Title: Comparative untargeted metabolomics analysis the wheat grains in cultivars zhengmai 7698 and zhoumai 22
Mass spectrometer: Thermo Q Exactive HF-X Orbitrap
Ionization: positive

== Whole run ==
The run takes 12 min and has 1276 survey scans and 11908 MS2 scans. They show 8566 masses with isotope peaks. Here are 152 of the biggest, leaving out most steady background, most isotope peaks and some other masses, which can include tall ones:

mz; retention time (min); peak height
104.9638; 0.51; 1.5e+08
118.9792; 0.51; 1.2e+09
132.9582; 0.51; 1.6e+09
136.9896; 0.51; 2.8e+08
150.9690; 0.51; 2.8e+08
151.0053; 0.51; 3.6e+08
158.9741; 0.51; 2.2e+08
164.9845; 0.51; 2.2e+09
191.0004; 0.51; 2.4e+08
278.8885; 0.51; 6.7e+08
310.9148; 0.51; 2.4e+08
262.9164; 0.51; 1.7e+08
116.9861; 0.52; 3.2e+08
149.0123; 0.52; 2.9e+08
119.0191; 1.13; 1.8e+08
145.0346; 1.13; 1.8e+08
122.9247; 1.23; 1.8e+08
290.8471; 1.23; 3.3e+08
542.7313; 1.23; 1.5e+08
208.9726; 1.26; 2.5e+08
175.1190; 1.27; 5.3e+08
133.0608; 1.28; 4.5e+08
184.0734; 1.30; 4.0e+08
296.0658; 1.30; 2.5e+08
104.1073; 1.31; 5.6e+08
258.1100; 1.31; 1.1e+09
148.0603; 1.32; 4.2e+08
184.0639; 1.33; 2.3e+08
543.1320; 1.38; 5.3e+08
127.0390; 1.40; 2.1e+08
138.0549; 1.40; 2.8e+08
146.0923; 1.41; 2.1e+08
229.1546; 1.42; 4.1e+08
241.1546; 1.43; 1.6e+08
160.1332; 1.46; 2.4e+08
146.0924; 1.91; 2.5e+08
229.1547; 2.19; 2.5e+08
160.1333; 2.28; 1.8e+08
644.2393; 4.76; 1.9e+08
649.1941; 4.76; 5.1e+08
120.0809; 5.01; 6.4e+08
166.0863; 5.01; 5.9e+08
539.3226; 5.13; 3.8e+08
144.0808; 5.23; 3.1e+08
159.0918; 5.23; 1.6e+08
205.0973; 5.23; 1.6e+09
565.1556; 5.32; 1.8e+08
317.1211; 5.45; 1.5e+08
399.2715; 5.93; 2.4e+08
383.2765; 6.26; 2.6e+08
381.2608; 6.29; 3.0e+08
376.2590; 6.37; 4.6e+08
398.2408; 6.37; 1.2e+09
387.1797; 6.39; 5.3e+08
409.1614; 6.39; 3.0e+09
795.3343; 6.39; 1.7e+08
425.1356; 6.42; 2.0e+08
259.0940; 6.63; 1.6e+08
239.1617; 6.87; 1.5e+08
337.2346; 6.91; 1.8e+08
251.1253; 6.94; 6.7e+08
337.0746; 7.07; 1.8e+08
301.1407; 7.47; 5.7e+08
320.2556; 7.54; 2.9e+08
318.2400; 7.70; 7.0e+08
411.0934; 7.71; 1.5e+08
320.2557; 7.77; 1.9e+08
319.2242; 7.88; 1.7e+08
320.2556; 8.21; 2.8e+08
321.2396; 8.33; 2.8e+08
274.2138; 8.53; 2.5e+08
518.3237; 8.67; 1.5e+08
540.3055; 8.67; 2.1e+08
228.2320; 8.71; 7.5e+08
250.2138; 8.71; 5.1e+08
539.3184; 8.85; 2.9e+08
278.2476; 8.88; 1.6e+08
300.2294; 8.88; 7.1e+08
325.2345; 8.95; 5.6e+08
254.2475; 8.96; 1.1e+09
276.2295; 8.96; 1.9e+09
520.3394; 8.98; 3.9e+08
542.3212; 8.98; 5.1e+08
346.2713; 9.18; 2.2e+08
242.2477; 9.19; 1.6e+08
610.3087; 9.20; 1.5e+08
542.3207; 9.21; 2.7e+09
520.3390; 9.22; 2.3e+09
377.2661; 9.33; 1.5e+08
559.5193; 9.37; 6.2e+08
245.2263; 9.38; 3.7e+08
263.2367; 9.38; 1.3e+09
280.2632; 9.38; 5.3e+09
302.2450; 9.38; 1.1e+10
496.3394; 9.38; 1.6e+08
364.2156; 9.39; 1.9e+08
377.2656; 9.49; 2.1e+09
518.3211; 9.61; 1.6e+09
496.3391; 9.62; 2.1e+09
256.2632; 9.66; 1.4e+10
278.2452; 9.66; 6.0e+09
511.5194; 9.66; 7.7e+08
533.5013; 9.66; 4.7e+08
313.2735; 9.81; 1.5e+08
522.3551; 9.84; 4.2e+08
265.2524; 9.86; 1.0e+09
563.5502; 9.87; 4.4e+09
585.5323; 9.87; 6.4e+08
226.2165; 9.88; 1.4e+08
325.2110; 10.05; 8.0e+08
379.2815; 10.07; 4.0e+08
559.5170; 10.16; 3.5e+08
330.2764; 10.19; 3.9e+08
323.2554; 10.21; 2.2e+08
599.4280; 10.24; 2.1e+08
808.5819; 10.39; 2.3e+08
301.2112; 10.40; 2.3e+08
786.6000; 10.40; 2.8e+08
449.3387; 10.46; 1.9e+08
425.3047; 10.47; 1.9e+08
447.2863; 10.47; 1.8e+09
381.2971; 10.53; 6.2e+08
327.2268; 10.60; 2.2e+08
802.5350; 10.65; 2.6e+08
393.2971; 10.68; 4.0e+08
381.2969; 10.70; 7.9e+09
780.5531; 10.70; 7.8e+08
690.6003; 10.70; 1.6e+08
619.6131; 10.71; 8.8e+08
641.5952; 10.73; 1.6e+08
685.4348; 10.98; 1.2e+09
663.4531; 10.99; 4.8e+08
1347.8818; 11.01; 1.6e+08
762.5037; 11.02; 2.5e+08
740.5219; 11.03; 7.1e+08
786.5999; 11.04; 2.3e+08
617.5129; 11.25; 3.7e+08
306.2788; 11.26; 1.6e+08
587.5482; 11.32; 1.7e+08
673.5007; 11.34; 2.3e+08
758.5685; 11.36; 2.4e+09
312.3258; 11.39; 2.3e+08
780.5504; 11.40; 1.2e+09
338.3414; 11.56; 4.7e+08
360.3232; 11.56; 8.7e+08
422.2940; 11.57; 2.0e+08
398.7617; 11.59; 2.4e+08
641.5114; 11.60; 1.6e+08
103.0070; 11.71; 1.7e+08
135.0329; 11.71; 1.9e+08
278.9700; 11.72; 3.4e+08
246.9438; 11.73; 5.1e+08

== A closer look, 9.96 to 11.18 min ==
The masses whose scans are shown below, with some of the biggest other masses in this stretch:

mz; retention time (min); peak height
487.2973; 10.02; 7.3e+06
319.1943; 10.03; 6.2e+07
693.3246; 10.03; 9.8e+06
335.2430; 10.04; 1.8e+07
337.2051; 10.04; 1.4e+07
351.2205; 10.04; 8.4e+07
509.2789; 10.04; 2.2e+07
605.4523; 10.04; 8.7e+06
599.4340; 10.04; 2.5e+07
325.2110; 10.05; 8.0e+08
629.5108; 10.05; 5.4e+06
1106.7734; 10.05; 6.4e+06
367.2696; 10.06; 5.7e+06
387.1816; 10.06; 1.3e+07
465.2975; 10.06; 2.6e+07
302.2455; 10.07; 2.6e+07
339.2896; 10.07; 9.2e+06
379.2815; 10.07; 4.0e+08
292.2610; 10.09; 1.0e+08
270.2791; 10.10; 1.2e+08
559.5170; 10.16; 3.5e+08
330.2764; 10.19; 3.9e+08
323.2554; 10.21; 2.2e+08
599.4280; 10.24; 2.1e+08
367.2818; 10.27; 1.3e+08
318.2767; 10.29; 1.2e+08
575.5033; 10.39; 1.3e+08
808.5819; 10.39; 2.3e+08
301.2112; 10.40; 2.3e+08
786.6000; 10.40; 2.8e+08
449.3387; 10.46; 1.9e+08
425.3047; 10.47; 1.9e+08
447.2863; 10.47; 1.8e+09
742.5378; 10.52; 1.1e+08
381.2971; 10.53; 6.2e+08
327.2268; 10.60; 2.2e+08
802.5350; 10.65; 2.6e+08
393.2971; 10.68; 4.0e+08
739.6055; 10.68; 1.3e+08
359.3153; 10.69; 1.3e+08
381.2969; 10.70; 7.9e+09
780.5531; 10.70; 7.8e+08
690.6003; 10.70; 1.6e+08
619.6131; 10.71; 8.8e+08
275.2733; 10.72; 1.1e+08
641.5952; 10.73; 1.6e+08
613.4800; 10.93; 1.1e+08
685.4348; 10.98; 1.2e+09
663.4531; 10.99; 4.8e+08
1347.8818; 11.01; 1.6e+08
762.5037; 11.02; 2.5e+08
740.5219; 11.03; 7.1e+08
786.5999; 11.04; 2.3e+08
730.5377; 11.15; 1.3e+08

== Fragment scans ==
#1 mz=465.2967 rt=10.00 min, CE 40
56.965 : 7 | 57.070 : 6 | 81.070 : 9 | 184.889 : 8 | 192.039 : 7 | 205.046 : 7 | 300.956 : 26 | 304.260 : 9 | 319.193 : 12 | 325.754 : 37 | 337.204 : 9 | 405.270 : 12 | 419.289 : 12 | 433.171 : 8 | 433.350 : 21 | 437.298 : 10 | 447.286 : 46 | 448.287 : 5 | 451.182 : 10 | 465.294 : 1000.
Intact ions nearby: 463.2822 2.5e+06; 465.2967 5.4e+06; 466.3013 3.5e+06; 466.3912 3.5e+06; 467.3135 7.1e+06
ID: Losses from the precursor: H2O to 447.286. Low-mass fragments fit 81.070 C6H9+, 57.070 C4H9+.

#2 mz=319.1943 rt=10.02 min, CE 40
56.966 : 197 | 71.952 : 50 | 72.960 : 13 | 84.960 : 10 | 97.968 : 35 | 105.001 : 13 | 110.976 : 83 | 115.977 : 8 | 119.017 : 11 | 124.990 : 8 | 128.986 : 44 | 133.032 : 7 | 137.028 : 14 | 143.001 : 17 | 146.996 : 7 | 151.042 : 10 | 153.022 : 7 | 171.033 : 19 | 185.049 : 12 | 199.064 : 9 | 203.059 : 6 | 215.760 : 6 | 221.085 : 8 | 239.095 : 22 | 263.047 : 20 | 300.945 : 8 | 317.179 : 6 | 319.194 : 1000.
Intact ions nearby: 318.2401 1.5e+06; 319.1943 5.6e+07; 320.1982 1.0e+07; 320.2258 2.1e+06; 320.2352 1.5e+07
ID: Likely calcium adduct ion: CaC18H31O2+.

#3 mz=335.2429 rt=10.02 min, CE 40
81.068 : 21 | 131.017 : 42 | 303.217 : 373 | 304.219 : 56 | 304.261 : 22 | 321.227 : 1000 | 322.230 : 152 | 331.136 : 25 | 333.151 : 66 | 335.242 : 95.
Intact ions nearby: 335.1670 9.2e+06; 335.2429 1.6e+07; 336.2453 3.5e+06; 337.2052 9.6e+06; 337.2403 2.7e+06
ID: Losses from the precursor: CH4O to 303.217. Candidate ion formulas, none certain: C17H35O6+ 0.63. If right, neutral C17H34O6, [M+H]+. If C17H35O6+: fragments: 321.227 C16H33O6+, 303.217 C16H31O5+.

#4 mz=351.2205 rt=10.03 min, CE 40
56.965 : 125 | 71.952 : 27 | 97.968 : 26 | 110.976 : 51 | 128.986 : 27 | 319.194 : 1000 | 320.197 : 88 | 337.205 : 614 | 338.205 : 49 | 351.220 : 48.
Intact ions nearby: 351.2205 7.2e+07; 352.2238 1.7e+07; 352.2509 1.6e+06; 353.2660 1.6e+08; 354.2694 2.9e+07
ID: Losses from the precursor: CH4O to 319.194. Candidate ion formulas, none certain: C17H35O5S+ 0.77. If right, neutral C17H34O5S, [M+H]+. If C17H35O5S+: peaks explained: 337.205 C16H33O5S+, 319.194 C16H31O4S+, 110.976 CH3O4S+.

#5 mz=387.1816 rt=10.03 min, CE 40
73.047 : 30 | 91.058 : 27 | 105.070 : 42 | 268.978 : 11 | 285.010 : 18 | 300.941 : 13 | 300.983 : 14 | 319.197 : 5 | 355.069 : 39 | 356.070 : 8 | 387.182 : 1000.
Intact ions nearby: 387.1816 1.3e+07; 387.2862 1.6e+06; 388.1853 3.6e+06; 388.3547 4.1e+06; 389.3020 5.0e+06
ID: Likely siloxane background ion.

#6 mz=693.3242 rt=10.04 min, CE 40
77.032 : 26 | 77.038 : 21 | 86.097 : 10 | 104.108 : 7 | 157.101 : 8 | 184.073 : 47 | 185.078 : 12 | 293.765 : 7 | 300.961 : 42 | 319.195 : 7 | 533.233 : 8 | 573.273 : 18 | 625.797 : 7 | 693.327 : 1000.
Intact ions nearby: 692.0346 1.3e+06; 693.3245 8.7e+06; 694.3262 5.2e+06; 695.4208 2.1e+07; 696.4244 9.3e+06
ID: Low-mass fragments fit 104.108 C5H14NO+, 86.097 C5H12N+, 77.038 C6H5+. Commonly read as 104.108 (choline), though other structures fit.

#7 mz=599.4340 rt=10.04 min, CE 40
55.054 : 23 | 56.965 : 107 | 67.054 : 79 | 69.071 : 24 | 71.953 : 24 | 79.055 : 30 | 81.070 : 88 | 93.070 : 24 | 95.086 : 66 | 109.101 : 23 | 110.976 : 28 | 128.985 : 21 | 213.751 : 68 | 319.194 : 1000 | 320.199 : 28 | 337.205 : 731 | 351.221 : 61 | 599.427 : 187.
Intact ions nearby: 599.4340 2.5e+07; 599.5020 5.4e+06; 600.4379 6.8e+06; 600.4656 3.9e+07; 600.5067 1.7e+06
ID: Low-mass fragments fit 95.086 C7H11+, 81.070 C6H9+, 67.054 C5H7+. Candidate ion formulas, none certain: C34H63O6S+ 0.10.

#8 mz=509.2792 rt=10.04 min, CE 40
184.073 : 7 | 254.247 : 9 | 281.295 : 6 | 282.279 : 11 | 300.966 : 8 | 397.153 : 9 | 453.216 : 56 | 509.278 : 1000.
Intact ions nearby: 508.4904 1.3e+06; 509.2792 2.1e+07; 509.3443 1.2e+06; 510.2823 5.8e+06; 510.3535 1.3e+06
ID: Ion C29H43NaO4P+, likely [M+Na]+ of C29H43O4P; structure open. This ion alone may not settle the call.
Annotated peaks: 453.216 = C25H35NaO4P+ (loss of C4H8); 509.278 = C29H43NaO4P+ (precursor)

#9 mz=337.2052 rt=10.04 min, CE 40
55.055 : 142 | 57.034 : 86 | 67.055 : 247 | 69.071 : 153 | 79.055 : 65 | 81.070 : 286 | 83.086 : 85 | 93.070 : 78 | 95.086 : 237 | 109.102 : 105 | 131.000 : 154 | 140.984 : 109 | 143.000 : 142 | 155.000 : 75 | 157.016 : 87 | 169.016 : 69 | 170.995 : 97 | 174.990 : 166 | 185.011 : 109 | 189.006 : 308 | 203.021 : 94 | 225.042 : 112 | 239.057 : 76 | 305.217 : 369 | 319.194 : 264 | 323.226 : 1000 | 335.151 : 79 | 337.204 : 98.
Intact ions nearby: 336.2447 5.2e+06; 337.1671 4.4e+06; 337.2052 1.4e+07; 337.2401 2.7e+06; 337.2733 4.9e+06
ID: Likely calcium adduct ion: CaC15H36NO2Cl+.

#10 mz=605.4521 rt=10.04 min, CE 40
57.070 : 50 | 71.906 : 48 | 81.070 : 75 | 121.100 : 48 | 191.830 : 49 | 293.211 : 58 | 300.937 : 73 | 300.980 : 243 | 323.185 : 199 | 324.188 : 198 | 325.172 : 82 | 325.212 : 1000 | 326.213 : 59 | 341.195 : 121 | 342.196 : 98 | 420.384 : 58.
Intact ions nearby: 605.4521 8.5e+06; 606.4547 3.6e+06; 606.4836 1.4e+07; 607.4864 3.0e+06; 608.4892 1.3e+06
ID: Low-mass fragments fit 81.070 C6H9+, 57.070 C4H9+.

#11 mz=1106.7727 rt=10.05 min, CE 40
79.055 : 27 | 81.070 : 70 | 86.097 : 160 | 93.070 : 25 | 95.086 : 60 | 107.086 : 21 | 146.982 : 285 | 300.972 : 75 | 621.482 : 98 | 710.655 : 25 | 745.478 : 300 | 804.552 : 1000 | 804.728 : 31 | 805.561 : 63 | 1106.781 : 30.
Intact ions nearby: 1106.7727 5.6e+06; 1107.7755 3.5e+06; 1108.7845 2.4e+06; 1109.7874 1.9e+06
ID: Low-mass fragments fit 95.086 C7H11+, 86.097 C5H12N+, 81.070 C6H9+. Commonly read as 86.097 (leucine or isoleucine immonium), though other structures fit.

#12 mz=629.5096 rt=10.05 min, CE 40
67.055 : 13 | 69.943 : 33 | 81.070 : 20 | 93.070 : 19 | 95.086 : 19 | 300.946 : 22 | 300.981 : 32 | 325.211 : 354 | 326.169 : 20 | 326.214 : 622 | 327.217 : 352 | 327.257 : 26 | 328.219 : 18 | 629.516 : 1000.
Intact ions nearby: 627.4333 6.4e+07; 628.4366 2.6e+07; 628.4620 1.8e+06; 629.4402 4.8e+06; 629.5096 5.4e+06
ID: Likely inorganic or metal-containing ion. A better scan would help confirm this. The spectrum may be mixed.

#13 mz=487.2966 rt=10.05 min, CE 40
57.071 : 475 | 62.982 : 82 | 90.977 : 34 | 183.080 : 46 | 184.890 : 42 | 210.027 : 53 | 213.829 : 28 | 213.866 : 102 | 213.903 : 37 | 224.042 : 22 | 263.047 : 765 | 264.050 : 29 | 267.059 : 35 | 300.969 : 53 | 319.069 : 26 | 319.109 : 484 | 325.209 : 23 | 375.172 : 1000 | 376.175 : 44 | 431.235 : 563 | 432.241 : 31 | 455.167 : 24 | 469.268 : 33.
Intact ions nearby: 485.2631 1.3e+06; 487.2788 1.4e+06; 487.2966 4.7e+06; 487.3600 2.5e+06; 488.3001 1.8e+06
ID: Appears at about the same time as scan 8, and together they fit one molecule, C29H43O4P, as [M+Na]+ there and [M+H]+ here. [M+H]+ of C29H43O4P; best candidate, uncertain: CC(C)(C)c1cc2c(c(C(C)(C)C)c1)OP(=O)(O)Oc1c(cc(C(C)(C)C)cc1C(C)(C)C)C2. Class: Organic phosphoric acids and derivatives.
Annotated peaks: 57.071 = C4H9+; 183.080 = C13H11O+; 263.047 = C13H12O4P+; 319.109 = C17H20O4P+; 375.172 = C21H28O4P+; 431.235 = C25H36O4P+ (loss of C4H8)
Possible structures for C29H43O4P [M+H]+ (probability): CC(C)(C)c1cc2c(c(C(C)(C)C)c1)OP(=O)(O)Oc1c(cc(C(C)(C)C)cc1C(C)(C)C)C2: 51%; CC(C)(C)c1ccc2c(C(C)(C)C)c1Cc1c(C(C)(C)C)ccc(c1C(C)(C)C)OP(=O)(O)O2: 4%; COP1(=O)Oc2c(cc(C(C)(C)C)cc2C(C)(C)C)-c2cc(C(C)(C)C)cc(C(C)(C)C)c2O1: 4%; CC(C)(C)c1cc2c(c(C(C)(C)C)c1)Cc1c(cc(C(C)(C)C)cc1C(C)(C)C)OP(=O)(O)O2: 4%; none of these: 37%

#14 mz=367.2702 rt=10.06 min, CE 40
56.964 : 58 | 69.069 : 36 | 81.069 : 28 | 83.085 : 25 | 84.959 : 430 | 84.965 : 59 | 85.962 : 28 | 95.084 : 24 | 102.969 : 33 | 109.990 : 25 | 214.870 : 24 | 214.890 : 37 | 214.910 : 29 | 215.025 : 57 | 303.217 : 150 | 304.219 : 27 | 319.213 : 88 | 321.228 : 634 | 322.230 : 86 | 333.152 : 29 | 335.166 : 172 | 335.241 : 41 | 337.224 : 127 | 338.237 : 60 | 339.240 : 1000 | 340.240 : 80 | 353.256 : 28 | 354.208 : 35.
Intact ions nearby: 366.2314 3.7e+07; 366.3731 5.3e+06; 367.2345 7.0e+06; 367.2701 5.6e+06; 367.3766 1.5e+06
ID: Losses from the precursor: C2H4 to 339.240, C2H6O to 321.228. The spectrum may be mixed.

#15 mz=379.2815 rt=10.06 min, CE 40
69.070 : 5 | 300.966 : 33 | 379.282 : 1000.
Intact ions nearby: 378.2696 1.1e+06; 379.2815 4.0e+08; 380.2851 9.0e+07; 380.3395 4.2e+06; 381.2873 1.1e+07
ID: Ion formula C21H40NaO4+; adduct and structure open. This ion alone may not settle the call.

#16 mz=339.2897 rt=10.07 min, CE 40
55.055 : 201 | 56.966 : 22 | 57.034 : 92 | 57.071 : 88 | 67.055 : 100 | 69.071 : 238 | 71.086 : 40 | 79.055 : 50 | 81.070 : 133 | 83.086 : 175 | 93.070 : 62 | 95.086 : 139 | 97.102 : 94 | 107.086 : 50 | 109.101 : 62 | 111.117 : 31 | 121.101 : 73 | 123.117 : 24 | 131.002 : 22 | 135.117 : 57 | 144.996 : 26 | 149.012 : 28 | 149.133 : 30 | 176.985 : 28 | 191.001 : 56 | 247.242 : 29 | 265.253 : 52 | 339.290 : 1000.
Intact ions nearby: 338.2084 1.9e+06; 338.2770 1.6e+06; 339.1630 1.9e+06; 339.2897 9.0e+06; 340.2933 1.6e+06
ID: Ion formula C21H39O3+; adduct and structure open. Class: Glycerolipids.
Annotated peaks: 55.055 = C4H7+; 57.034 = C3H5O+; 57.071 = C4H9+; 67.055 = C5H7+; 69.071 = C5H9+; 71.086 = C5H11+; 79.055 = C6H7+; 81.070 = C6H9+; 83.086 = C6H11+; 93.070 = C7H9+; 95.086 = C7H11+; 97.102 = C7H13+; 107.086 = C8H11+; 109.101 = C8H13+; 111.117 = C8H15+; 121.101 = C9H13+; 123.117 = C9H15+; 135.117 = C10H15+; 149.133 = C11H17+; 247.242 = C18H31+ (loss of C3H8O3); 265.253 = C18H33O+ (loss of C3H6O2); 339.290 = C21H39O3+ (precursor)

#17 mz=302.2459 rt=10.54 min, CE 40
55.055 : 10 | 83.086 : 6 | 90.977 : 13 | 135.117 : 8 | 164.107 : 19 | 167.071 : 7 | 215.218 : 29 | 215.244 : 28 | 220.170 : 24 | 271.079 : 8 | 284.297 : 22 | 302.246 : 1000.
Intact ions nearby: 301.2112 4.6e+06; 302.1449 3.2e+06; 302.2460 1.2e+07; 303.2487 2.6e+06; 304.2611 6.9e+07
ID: Ion formula C18H33NNaO+; adduct and structure open. This ion alone may not settle the call.

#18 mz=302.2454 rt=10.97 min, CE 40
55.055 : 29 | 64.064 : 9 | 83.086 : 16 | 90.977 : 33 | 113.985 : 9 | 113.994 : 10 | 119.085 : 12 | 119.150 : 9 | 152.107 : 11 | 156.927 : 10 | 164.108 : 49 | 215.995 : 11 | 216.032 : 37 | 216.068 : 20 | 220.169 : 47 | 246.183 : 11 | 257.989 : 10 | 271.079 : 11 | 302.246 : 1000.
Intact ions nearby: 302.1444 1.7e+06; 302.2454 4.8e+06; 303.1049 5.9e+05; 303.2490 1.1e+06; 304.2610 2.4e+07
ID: Ion formula C18H33NNaO+; adduct and structure open. This ion alone may not settle the call.

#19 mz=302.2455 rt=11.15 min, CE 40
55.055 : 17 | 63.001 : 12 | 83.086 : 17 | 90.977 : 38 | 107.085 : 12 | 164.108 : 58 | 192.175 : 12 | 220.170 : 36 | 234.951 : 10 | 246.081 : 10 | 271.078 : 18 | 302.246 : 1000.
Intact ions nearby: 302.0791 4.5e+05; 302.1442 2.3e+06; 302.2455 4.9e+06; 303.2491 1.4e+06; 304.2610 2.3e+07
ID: Ion formula C18H33NNaO+; adduct and structure open. This ion alone may not settle the call.

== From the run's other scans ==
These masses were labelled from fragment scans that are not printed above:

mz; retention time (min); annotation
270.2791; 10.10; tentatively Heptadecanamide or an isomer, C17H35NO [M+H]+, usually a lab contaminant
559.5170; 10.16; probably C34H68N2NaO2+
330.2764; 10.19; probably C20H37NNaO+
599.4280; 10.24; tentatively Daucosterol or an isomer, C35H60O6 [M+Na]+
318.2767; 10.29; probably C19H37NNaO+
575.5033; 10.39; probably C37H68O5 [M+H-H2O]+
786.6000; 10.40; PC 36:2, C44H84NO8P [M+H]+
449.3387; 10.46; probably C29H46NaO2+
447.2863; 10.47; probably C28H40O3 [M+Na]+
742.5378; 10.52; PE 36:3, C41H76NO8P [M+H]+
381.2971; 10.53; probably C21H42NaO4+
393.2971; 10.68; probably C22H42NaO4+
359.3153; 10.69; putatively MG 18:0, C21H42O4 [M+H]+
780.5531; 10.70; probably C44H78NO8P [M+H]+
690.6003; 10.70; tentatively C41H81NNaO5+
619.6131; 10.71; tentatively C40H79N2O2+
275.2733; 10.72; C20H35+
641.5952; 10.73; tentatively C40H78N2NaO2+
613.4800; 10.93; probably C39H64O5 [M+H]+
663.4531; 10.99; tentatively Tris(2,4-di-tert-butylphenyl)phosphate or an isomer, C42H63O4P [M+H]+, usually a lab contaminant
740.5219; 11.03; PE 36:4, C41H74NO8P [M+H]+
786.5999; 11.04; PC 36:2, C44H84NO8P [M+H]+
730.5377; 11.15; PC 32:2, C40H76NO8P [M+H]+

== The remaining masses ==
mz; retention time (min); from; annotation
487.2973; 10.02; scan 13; tentatively CC(C)(C)c1cc2c(c(C(C)(C)C)c1)OP(=O)(O)Oc1c(cc(C(C)(C)C)cc1C(C)(C)C)C2, C29H43O4P [M+H]+, usually a lab contaminant
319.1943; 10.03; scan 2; probably a calcium adduct ion
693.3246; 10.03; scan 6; unknown
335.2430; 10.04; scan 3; unknown
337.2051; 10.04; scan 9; probably a calcium adduct ion
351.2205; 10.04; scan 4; unknown
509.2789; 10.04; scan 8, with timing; probably [M+Na]+ of the molecule that gives 487.2973 (C29H43O4P), usually a lab contaminant
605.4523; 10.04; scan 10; unknown
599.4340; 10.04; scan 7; unknown
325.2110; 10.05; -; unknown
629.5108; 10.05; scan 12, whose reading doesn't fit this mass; unknown
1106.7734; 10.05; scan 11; unknown
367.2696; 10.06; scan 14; unknown
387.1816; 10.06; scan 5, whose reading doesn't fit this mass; unknown
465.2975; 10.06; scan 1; unknown
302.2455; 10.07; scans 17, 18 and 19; probably C18H33NNaO+
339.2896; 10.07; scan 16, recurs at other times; C21H39O3+ (perhaps background, or a peak's tail)
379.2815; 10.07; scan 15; probably C21H40NaO4+
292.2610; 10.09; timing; probably [M+Na]+ of the molecule that gives 270.2791 (tentatively Heptadecanamide or an isomer), usually a lab contaminant
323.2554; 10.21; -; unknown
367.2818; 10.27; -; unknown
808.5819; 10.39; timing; probably [M+Na]+ of the molecule that gives 786.6000 (PC 36:2)
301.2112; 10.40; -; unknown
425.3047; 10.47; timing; probably [M+H]+ of the molecule that gives 447.2863 (C28H40O3)
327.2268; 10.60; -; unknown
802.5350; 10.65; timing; probably [M+Na]+ of the molecule that gives 780.5531 (C44H78NO8P)
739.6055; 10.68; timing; probably [2M+Na]+ of the molecule that gives 359.3153 (putatively MG 18:0)
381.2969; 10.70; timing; probably [M+Na]+ of the molecule that gives 359.3153 (putatively MG 18:0)
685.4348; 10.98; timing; probably [M+Na]+ of the molecule that gives 663.4531 (tentatively Tris(2,4-di-tert-butylphenyl)phosphate or an isomer), usually a lab contaminant
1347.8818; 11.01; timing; probably [2M+Na]+ of the molecule that gives 663.4531 (tentatively Tris(2,4-di-tert-butylphenyl)phosphate or an isomer), usually a lab contaminant
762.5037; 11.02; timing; probably [M+Na]+ of the molecule that gives 740.5219 (PE 36:4)

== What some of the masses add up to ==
- At 10.02 min, 2 masses probably come from one molecule, tentatively CC(C)(C)c1cc2c(c(C(C)(C)C)c1)OP(=O)(O)Oc1c(cc(C(C)(C)C)cc1C(C)(C)C)C2 (C29H43O4P), usually a lab contaminant: 487.2973 [M+H]+ and 509.2789 [M+Na]+.
- At 10.10 min, 2 masses probably come from one molecule, tentatively Heptadecanamide or an isomer (C17H35NO), usually a lab contaminant: 270.2791 [M+H]+ and 292.2610 [M+Na]+.
- At 10.40 min, 2 masses probably come from one molecule, PC 36:2 (C44H84NO8P): 786.6000 [M+H]+ and 808.5819 [M+Na]+.
- At 10.47 min, 2 masses probably come from one molecule, C28H40O3: 447.2863 [M+Na]+ and 425.3047 [M+H]+.
- At 10.69 min, 3 masses probably come from one molecule, putatively MG 18:0 (C21H42O4): 359.3153 [M+H]+, 381.2969 [M+Na]+ and 739.6055 [2M+Na]+.
- At 10.70 min, 2 masses probably come from one molecule, C44H78NO8P: 780.5531 [M+H]+ and 802.5350 [M+Na]+.
- At 10.99 min, 3 masses probably come from one molecule, tentatively Tris(2,4-di-tert-butylphenyl)phosphate or an isomer (C42H63O4P), usually a lab contaminant: 663.4531 [M+H]+, 685.4348 [M+Na]+ and 1347.8818 [2M+Na]+.
- At 11.03 min, 2 masses probably come from one molecule, PE 36:4 (C41H74NO8P): 740.5219 [M+H]+ and 762.5037 [M+Na]+.